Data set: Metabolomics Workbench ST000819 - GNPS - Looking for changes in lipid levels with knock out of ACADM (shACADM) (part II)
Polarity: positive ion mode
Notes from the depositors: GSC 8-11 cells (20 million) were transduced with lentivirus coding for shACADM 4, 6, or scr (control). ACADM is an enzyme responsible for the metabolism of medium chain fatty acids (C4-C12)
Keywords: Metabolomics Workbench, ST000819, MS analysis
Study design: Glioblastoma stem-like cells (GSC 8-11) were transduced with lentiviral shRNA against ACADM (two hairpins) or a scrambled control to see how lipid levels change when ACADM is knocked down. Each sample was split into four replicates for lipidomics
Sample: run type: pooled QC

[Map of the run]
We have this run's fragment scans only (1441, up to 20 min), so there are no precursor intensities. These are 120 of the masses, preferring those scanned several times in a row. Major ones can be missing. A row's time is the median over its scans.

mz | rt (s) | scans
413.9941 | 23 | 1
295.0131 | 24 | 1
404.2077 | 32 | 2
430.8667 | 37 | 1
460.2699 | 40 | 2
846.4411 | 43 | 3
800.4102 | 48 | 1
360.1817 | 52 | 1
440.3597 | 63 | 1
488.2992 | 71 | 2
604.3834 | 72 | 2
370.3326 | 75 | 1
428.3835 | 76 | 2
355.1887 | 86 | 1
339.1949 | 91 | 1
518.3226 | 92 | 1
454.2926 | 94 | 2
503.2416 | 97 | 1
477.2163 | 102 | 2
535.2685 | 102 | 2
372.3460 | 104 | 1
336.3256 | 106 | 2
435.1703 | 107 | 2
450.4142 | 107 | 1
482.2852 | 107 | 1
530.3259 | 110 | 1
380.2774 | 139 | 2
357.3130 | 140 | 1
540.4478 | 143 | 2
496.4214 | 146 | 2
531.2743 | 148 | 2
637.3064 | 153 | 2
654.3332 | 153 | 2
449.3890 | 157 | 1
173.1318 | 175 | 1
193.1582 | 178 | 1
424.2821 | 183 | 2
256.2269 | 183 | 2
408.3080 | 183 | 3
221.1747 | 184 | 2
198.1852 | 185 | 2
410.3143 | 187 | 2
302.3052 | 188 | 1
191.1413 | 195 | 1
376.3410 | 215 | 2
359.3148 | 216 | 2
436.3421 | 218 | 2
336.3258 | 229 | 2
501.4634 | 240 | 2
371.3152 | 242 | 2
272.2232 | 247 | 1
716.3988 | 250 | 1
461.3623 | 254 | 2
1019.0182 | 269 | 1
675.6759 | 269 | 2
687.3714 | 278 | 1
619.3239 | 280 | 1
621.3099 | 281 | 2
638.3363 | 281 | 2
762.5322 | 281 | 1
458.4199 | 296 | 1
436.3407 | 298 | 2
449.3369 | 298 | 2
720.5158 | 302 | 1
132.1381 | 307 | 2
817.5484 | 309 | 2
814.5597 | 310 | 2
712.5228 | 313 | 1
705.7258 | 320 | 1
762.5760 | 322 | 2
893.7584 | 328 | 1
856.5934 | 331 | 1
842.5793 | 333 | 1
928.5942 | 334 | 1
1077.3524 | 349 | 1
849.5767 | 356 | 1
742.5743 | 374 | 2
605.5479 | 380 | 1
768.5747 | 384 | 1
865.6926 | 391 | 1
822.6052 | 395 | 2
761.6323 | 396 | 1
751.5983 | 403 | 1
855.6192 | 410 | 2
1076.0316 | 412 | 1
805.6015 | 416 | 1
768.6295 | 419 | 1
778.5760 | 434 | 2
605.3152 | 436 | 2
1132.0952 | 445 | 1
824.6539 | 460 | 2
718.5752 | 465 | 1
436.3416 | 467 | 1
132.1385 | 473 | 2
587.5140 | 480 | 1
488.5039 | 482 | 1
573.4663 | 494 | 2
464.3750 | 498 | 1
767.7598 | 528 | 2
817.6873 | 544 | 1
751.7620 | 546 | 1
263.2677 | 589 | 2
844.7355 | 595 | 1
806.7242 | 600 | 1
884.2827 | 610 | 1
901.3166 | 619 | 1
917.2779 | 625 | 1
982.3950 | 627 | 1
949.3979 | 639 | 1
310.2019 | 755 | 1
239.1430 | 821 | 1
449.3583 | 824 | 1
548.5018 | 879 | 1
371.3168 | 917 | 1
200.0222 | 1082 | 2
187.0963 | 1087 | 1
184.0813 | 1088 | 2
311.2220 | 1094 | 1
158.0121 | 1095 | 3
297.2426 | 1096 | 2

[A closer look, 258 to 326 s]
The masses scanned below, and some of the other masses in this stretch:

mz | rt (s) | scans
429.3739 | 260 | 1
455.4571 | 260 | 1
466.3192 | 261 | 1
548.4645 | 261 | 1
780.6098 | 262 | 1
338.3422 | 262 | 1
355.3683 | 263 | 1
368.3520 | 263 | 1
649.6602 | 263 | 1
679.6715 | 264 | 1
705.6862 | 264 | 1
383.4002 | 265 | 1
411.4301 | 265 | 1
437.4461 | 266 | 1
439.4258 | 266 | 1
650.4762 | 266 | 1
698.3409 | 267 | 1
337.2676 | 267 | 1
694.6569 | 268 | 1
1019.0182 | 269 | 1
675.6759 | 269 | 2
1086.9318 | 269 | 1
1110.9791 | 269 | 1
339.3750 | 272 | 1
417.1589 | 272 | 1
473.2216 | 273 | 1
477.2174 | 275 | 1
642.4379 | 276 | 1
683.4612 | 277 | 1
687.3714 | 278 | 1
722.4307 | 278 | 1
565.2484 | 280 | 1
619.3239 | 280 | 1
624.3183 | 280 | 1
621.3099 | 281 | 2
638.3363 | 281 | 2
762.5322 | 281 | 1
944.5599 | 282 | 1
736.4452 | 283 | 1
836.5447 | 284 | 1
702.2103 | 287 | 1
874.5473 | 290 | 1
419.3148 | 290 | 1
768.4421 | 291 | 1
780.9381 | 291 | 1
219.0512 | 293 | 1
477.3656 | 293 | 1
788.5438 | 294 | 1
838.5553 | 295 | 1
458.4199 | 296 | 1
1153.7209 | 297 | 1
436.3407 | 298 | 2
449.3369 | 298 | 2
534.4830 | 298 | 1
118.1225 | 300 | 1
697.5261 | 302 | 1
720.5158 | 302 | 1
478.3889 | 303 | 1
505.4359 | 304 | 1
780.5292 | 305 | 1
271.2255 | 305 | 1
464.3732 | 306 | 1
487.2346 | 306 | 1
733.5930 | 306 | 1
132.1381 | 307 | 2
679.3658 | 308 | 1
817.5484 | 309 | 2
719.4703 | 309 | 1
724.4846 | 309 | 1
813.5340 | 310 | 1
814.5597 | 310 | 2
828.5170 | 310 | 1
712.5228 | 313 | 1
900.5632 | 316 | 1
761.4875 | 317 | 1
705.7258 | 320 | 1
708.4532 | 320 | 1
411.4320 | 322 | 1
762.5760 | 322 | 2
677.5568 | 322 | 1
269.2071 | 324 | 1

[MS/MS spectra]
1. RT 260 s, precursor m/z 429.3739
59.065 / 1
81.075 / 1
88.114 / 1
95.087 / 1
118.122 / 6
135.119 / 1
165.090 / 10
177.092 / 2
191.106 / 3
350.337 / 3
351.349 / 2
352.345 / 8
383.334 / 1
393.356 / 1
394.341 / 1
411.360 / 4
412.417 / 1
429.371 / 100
Tentative composition C29H49O2+.

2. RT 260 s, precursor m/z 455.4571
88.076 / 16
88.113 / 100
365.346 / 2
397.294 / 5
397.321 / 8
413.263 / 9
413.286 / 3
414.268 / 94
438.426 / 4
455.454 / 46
Small ions: 88.113 C5H14N+, 88.076 C4H10NO+.

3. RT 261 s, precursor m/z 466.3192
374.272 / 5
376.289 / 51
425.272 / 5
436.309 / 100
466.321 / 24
Precursor loses CH2O to 436.309. Ranked ion formulas (unconfirmed): C23H48NO6S+ 0.43.

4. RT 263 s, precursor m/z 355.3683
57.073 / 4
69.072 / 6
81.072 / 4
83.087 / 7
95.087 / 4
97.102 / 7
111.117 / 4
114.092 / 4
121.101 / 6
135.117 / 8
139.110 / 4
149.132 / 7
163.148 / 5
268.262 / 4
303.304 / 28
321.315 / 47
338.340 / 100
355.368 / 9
Tentative composition C22H47N2O+.
Assigned peaks:
  355.368: C22H47N2O+ precursor
  338.340: C22H44NO+ loss of NH3
  163.148: C12H19+
  149.132: C11H17+
  135.117: C10H15+
  121.101: C9H13+
  97.102: C7H13+

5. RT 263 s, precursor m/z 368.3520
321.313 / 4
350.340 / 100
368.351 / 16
Ion C23H46NO2+, likely [M+H]+ of C23H45NO2; structure open.
Candidates for C23H45NO2 [M+H]+, with the chance of each:
  CCCCCCCCCCCCCCCCCCNC(=O)CCC(C)=O (in silico), p=0.10
  N-(3-hydroxypropyl)-3,7,11,15-tetramethylhexadec-2-enamide, CC(=CC(=O)NCCCO)CCCC(C)CCCC(C)CCCC(C)C, p=0.04
  something else, p=0.86
Assigned peaks:
  368.351: C23H46NO2+ precursor
  350.340: C23H44NO+ loss of H2O
  321.313: C22H41O+ loss of CH5NO

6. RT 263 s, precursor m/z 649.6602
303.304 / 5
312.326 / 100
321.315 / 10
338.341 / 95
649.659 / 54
Tentative composition C42H85N2O2+.
Assigned peaks:
  649.659: C42H85N2O2+ precursor
  338.341: C22H44NO+
  321.315: C22H41O+
  312.326: C20H42NO+
  303.304: C22H39+

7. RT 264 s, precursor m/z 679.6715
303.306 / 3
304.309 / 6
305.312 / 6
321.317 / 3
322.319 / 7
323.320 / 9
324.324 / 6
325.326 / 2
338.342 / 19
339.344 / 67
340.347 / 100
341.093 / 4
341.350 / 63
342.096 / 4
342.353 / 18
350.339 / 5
Tentative composition C43H87N2O3+. A better scan would help confirm this.
Assigned peaks:
  350.339: C23H44NO+
  341.350: C21H45N2O+
  338.342: C22H44NO+
  324.324: C21H42NO+

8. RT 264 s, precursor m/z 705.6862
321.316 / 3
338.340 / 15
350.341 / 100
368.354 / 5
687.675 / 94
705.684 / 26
Best formula C45H88N2O3 as [M+H]+; not identified further.
Assigned peaks:
  705.684: C45H89N2O3+ precursor
  687.675: C45H87N2O2+ loss of H2O
  368.354: C23H46NO2+
  350.341: C23H44NO+
  338.340: C22H44NO+

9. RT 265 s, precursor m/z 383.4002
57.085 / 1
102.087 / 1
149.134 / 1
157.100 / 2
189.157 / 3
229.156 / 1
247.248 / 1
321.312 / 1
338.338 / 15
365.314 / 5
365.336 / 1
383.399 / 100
Tentative composition C24H51N2O+.

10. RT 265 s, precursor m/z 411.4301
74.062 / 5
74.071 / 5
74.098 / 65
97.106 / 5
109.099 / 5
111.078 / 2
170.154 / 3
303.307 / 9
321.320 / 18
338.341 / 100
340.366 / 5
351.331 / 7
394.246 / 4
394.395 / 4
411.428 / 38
Tentative composition C26H55N2O+.
Assigned peaks:
  411.428: C26H55N2O+ precursor
  338.341: C22H44NO+ loss of C4H11N

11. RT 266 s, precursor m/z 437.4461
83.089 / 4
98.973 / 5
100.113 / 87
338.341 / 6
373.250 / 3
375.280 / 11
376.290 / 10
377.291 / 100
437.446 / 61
Ion C28H57N2O+, likely [M+H]+ of C28H56N2O; structure open.

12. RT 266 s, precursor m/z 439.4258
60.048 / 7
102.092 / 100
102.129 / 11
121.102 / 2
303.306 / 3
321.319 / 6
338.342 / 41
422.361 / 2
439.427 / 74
Ranked ion formulas (unconfirmed): C27H55N2O2+ 0.54. If right, neutral C27H54N2O2, [M+H]+. Assuming C27H55N2O2+: fragment formulas: 338.342 C22H44NO+, 102.092 C5H12NO+.

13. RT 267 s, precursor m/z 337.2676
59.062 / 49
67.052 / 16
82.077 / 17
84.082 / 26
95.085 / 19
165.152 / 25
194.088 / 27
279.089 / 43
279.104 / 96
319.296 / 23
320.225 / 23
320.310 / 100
Small ions: 95.085 C7H11+, 84.082 C5H10N+. Often a marker: 84.082 (lysine or pipecolate immonium); isomers are possible.

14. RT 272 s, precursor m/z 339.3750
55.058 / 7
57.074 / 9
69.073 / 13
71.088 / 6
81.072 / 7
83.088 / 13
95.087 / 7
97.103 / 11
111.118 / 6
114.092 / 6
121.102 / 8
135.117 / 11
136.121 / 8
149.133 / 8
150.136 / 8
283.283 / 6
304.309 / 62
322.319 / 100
Small ions: 135.117 C10H15+, 121.102 C9H13+, 114.092 C6H12NO+, 111.118 C8H15+.

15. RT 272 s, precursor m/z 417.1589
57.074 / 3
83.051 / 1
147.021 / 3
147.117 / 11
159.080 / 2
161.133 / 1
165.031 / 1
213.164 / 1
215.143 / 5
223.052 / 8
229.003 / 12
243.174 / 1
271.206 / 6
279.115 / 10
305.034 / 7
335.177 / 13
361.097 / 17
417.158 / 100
Likely CC(C)(C)c1ccc(OP2OCC3(COP(O)OC3)CO2)c(C(C)(C)C)c1 (C19H30O6P2, [M+H]+). Class: Benzene and substituted derivatives.
Candidates for C19H30O6P2 [M+H]+, with the chance of each:
  CC(C)(C)c1ccc(OP2OCC3(COP(O)OC3)CO2)c(C(C)(C)C)c1, p=0.79
  something else, p=0.21
Assigned peaks:
  417.158: C19H31O6P2+ precursor
  361.097: C15H23O6P2+ loss of C4H8
  335.177: C19H28O3P+ loss of H3O3P
  305.034: C11H15O6P2+ loss of C8H16
  279.115: C15H20O3P+ loss of C4H11O3P
  243.174: C17H23O+ loss of C2H8O5P2
  229.003: C5H11O6P2+ loss of C14H20
  223.052: C11H12O3P+ loss of C8H19O3P
  215.143: C15H19O+
  213.164: C16H21+
  161.133: C12H17+
  159.080: C11H11O+
  147.117: C11H15+
  147.021: C5H8O3P+

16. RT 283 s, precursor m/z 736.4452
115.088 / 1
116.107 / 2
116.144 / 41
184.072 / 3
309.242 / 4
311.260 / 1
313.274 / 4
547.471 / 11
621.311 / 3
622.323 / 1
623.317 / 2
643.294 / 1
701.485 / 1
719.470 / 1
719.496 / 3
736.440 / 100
Small ions: 116.144 C7H18N+. Ranked ion formulas (unconfirmed): C36H66NO14+ 0.17.

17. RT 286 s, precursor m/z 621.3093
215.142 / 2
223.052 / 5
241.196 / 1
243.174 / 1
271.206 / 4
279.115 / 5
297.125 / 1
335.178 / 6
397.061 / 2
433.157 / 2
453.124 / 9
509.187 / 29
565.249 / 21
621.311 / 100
Ion C33H51O7P2+, likely [M+H]+ of C33H50O7P2; structure open. Class: Benzene and substituted derivatives.
Assigned peaks:
  621.311: C33H51O7P2+ precursor
  565.249: C29H43O7P2+ loss of C4H8
  509.187: C25H35O7P2+ loss of C8H16
  453.124: C21H27O7P2+ loss of C12H24
  433.157: C19H31O7P2+ loss of C14H20
  397.061: C17H19O7P2+
  271.206: C19H27O+
  223.052: C11H12O3P+
  215.142: C15H19O+

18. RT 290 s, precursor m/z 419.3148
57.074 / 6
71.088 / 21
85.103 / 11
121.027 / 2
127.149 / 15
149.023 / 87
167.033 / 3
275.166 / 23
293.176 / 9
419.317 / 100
The ion is C26H43O4+. Class: Benzene and substituted derivatives.
Assigned peaks:
  419.317: C26H43O4+ precursor
  293.176: C17H25O4+ loss of C9H18
  275.166: C17H23O3+ loss of C9H20O
  149.023: C8H5O3+
  127.149: C9H19+

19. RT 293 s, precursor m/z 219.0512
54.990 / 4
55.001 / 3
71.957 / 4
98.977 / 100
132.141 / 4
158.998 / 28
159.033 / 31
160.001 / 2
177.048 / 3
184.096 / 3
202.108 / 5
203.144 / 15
Likely metal adduct ion.

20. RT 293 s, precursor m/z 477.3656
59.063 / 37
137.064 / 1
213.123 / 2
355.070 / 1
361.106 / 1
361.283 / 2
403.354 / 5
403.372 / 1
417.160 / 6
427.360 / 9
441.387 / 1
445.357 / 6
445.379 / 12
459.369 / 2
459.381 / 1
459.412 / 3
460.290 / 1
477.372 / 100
Tentative composition C28H49N2O4+. This ion alone may not settle the call.

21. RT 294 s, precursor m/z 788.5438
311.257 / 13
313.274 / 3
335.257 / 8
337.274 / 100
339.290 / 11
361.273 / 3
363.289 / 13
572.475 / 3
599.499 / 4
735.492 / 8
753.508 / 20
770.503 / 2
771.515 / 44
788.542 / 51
Ion C42H79NO10P+, likely [M+NH4]+ of C42H75O10P; structure open. Class: Glycerophospholipids.
Assigned peaks:
  788.542: C42H79NO10P+ precursor
  771.515: C42H76O10P+ loss of NH3
  753.508: C42H74O9P+ loss of H2O + NH3
  735.492: C42H72O8P+ loss of 2 H2O + NH3
  363.289: C23H39O3+
  339.290: C21H39O3+
  337.274: C21H37O3+
  335.257: C21H35O3+
  311.257: C19H35O3+

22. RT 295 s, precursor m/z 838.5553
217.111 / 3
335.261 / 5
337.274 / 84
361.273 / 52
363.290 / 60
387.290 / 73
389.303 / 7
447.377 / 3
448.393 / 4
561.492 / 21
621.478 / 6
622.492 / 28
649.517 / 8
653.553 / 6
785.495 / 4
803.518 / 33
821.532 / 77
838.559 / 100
The ion is C46H81NO10P+. Class: Glycerophospholipids.
Assigned peaks:
  838.559: C46H81NO10P+ precursor
  821.532: C46H78O10P+ loss of NH3
  803.518: C46H76O9P+ loss of H2O + NH3
  389.303: C25H41O3+
  387.290: C25H39O3+
  363.290: C23H39O3+
  361.273: C23H37O3+
  337.274: C21H37O3+

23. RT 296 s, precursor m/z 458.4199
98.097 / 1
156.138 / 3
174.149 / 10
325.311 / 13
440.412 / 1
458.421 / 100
Ion C27H56NO4+, likely [M+H]+ of C27H55NO4; structure open. Class: Fatty Acyls.
Candidates for C27H55NO4 [M+H]+, with the chance of each:
  CCCCCCCCCCCCCCCCCC(=O)OC(C)CN(CC(C)O)CC(C)O (in silico), p=0.10
  something else, p=0.90
Assigned peaks:
  458.421: C27H56NO4+ precursor
  440.412: C27H54NO3+ loss of H2O
  325.311: C21H41O2+ loss of C6H15NO2
  174.149: C9H20NO2+
  156.138: C9H18NO+
  98.097: C6H12N+

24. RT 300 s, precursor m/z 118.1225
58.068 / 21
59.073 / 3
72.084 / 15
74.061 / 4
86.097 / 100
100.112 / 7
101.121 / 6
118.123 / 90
The ion is C6H16NO+.
Assigned peaks:
  118.123: C6H16NO+ precursor
  100.112: C6H14N+ loss of H2O
  86.097: C5H12N+ loss of CH4O
  74.061: C3H8NO+ loss of C3H8

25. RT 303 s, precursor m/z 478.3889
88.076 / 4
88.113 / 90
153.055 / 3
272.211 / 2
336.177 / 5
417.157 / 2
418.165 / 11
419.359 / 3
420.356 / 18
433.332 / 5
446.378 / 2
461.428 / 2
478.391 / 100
Tentative composition C29H52NO4+. A better scan would help confirm this.
Assigned peaks:
  478.391: C29H52NO4+ precursor
  433.332: C27H45O4+ loss of C2H7N
  88.113: C5H14N+

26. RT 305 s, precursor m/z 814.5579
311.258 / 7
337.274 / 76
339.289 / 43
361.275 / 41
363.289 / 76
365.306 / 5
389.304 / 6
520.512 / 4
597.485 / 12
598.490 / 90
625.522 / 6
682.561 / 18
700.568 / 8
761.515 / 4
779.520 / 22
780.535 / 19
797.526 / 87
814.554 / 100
Ion C44H81NO10P+, likely [M+NH4]+ of C44H77O10P; structure open. Class: Glycerophospholipids.
Assigned peaks:
  814.554: C44H81NO10P+ precursor
  780.535: C44H77O9P+•
  779.520: C44H76O9P+ loss of H2O + NH3
  761.515: C44H74O8P+ loss of 2 H2O + NH3
  682.561: C40H76NO7+ loss of C4H5O3P
  625.522: C41H69O4+
  520.512: C34H66NO2+
  389.304: C25H41O3+
  365.306: C23H41O3+
  363.289: C23H39O3+
  361.275: C23H37O3+
  339.289: C21H39O3+
  337.274: C21H37O3+
  311.258: C19H35O3+

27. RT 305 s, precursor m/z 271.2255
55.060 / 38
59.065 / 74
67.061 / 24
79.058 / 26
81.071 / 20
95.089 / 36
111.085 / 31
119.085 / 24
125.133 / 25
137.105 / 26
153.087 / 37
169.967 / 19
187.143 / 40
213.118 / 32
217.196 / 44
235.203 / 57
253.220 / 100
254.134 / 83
Tentative composition C16H31O3+. A better scan would help confirm this.

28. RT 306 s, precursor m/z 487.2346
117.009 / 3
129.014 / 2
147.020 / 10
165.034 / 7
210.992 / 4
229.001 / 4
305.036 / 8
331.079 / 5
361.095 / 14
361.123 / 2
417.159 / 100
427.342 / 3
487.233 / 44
Ion C24H41O6P2+, likely [M+H]+ of C24H40O6P2; structure open.
Candidates for C24H40O6P2 [M+H]+, with the chance of each:
  CC(C)(C)COP1OCC2(CO1)COP(Oc1ccc(C(C)(C)C)cc1C(C)(C)C)OC2 (in silico), p=0.20
  something else, p=0.80
Assigned peaks:
  487.233: C24H41O6P2+ precursor
  417.159: C19H31O6P2+ loss of C5H10
  361.095: C15H23O6P2+ loss of C9H18
  305.036: C11H15O6P2+ loss of C13H26
  210.992: C5H9O5P2+
  147.020: C5H8O3P+

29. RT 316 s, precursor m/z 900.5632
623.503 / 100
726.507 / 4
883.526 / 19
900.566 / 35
[M+NH4]+ of PI 38:6, C47H79O13P (rule-based lipid annotation).
Assigned peaks:
  900.566: C47H83NO13P+ precursor
  726.507: C40H73NO8P+ loss of C7H10O5

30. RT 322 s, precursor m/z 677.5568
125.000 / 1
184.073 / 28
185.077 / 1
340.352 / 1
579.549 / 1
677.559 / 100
sphingomyelin; SM 32:0;O2; C37H77N2O6P; [M+H]+.
Assigned peaks:
  677.559: C37H78N2O6P+ precursor
  184.073: C5H15NO4P+

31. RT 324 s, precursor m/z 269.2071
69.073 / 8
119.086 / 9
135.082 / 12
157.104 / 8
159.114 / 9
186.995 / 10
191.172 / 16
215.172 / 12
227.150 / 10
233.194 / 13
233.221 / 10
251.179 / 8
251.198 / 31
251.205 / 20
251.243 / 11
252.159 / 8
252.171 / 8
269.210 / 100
Precursor loses H2O to 251.198.

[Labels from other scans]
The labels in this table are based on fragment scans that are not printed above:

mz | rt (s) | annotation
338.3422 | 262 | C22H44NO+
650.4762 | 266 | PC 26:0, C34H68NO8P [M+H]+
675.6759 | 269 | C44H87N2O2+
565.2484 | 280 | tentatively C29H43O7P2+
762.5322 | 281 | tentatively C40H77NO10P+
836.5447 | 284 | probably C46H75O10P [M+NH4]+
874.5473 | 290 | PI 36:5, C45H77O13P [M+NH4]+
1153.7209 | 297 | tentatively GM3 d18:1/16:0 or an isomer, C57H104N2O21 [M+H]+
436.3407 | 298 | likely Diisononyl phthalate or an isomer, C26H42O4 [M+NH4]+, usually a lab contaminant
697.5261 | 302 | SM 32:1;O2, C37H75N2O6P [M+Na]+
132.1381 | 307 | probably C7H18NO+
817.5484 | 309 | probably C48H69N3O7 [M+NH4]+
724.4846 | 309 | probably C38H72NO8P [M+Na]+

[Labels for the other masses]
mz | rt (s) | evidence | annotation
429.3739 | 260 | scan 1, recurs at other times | tentatively C29H49O2+ (perhaps background, or a peak's tail)
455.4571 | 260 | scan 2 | no label
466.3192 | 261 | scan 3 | no label
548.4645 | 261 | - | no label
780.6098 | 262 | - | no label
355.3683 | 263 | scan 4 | tentatively C22H47N2O+
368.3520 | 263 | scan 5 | probably C23H45NO2 [M+H]+
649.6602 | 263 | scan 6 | tentatively C42H85N2O2+
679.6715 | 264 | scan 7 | tentatively C43H87N2O3+
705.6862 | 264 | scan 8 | probably C45H88N2O3 [M+H]+
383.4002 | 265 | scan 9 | tentatively C24H51N2O+
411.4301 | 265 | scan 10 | tentatively C26H55N2O+
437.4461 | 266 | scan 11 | probably C28H56N2O [M+H]+
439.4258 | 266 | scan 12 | no label
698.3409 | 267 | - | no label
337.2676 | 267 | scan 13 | no label
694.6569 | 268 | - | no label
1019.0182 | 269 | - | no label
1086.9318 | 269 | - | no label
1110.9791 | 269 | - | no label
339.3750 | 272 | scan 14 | no label
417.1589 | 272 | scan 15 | likely CC(C)(C)c1ccc(OP2OCC3(COP(O)OC3)CO2)c(C(C)(C)C)c1, C19H30O6P2 [M+H]+, usually a lab contaminant
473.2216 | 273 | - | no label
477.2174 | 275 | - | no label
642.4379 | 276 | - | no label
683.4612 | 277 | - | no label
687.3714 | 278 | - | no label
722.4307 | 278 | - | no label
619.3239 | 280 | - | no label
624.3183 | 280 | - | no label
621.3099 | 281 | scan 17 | probably C33H50O7P2 [M+H]+
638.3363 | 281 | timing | probably [M+NH4]+ of the molecule that gives 621.3099 (C33H50O7P2)
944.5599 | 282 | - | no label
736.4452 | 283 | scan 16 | no label
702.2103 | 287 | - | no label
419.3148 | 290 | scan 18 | C26H43O4+
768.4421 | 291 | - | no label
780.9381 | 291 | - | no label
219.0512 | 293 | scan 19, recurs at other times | probably a metal adduct ion (perhaps background, or a peak's tail)
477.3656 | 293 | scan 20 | tentatively C28H49N2O4+
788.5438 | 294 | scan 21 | probably C42H75O10P [M+NH4]+
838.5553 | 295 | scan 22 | C46H81NO10P+
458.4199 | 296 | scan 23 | probably C27H55NO4 [M+H]+
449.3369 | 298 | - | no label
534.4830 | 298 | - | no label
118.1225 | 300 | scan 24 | C6H16NO+
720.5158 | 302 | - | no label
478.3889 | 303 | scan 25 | tentatively C29H52NO4+
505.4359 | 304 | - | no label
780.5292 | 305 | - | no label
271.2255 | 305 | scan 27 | tentatively C16H31O3+
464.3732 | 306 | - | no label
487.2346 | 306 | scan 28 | probably C24H40O6P2 [M+H]+
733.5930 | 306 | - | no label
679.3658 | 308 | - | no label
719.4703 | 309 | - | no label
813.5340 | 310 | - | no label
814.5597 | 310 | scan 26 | probably C44H77O10P [M+NH4]+
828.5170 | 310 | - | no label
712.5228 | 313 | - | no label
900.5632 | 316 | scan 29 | PI 38:6, C47H79O13P [M+NH4]+
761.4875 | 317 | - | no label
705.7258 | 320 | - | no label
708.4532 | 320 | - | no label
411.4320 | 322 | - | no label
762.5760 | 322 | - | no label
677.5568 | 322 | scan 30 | SM 32:0;O2, C37H77N2O6P [M+H]+
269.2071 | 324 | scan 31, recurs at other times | no label (perhaps background, or a peak's tail)

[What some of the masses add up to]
- At 281 s, 2 masses probably come from one molecule, C33H50O7P2: 621.3099 [M+H]+ and 638.3363 [M+NH4]+.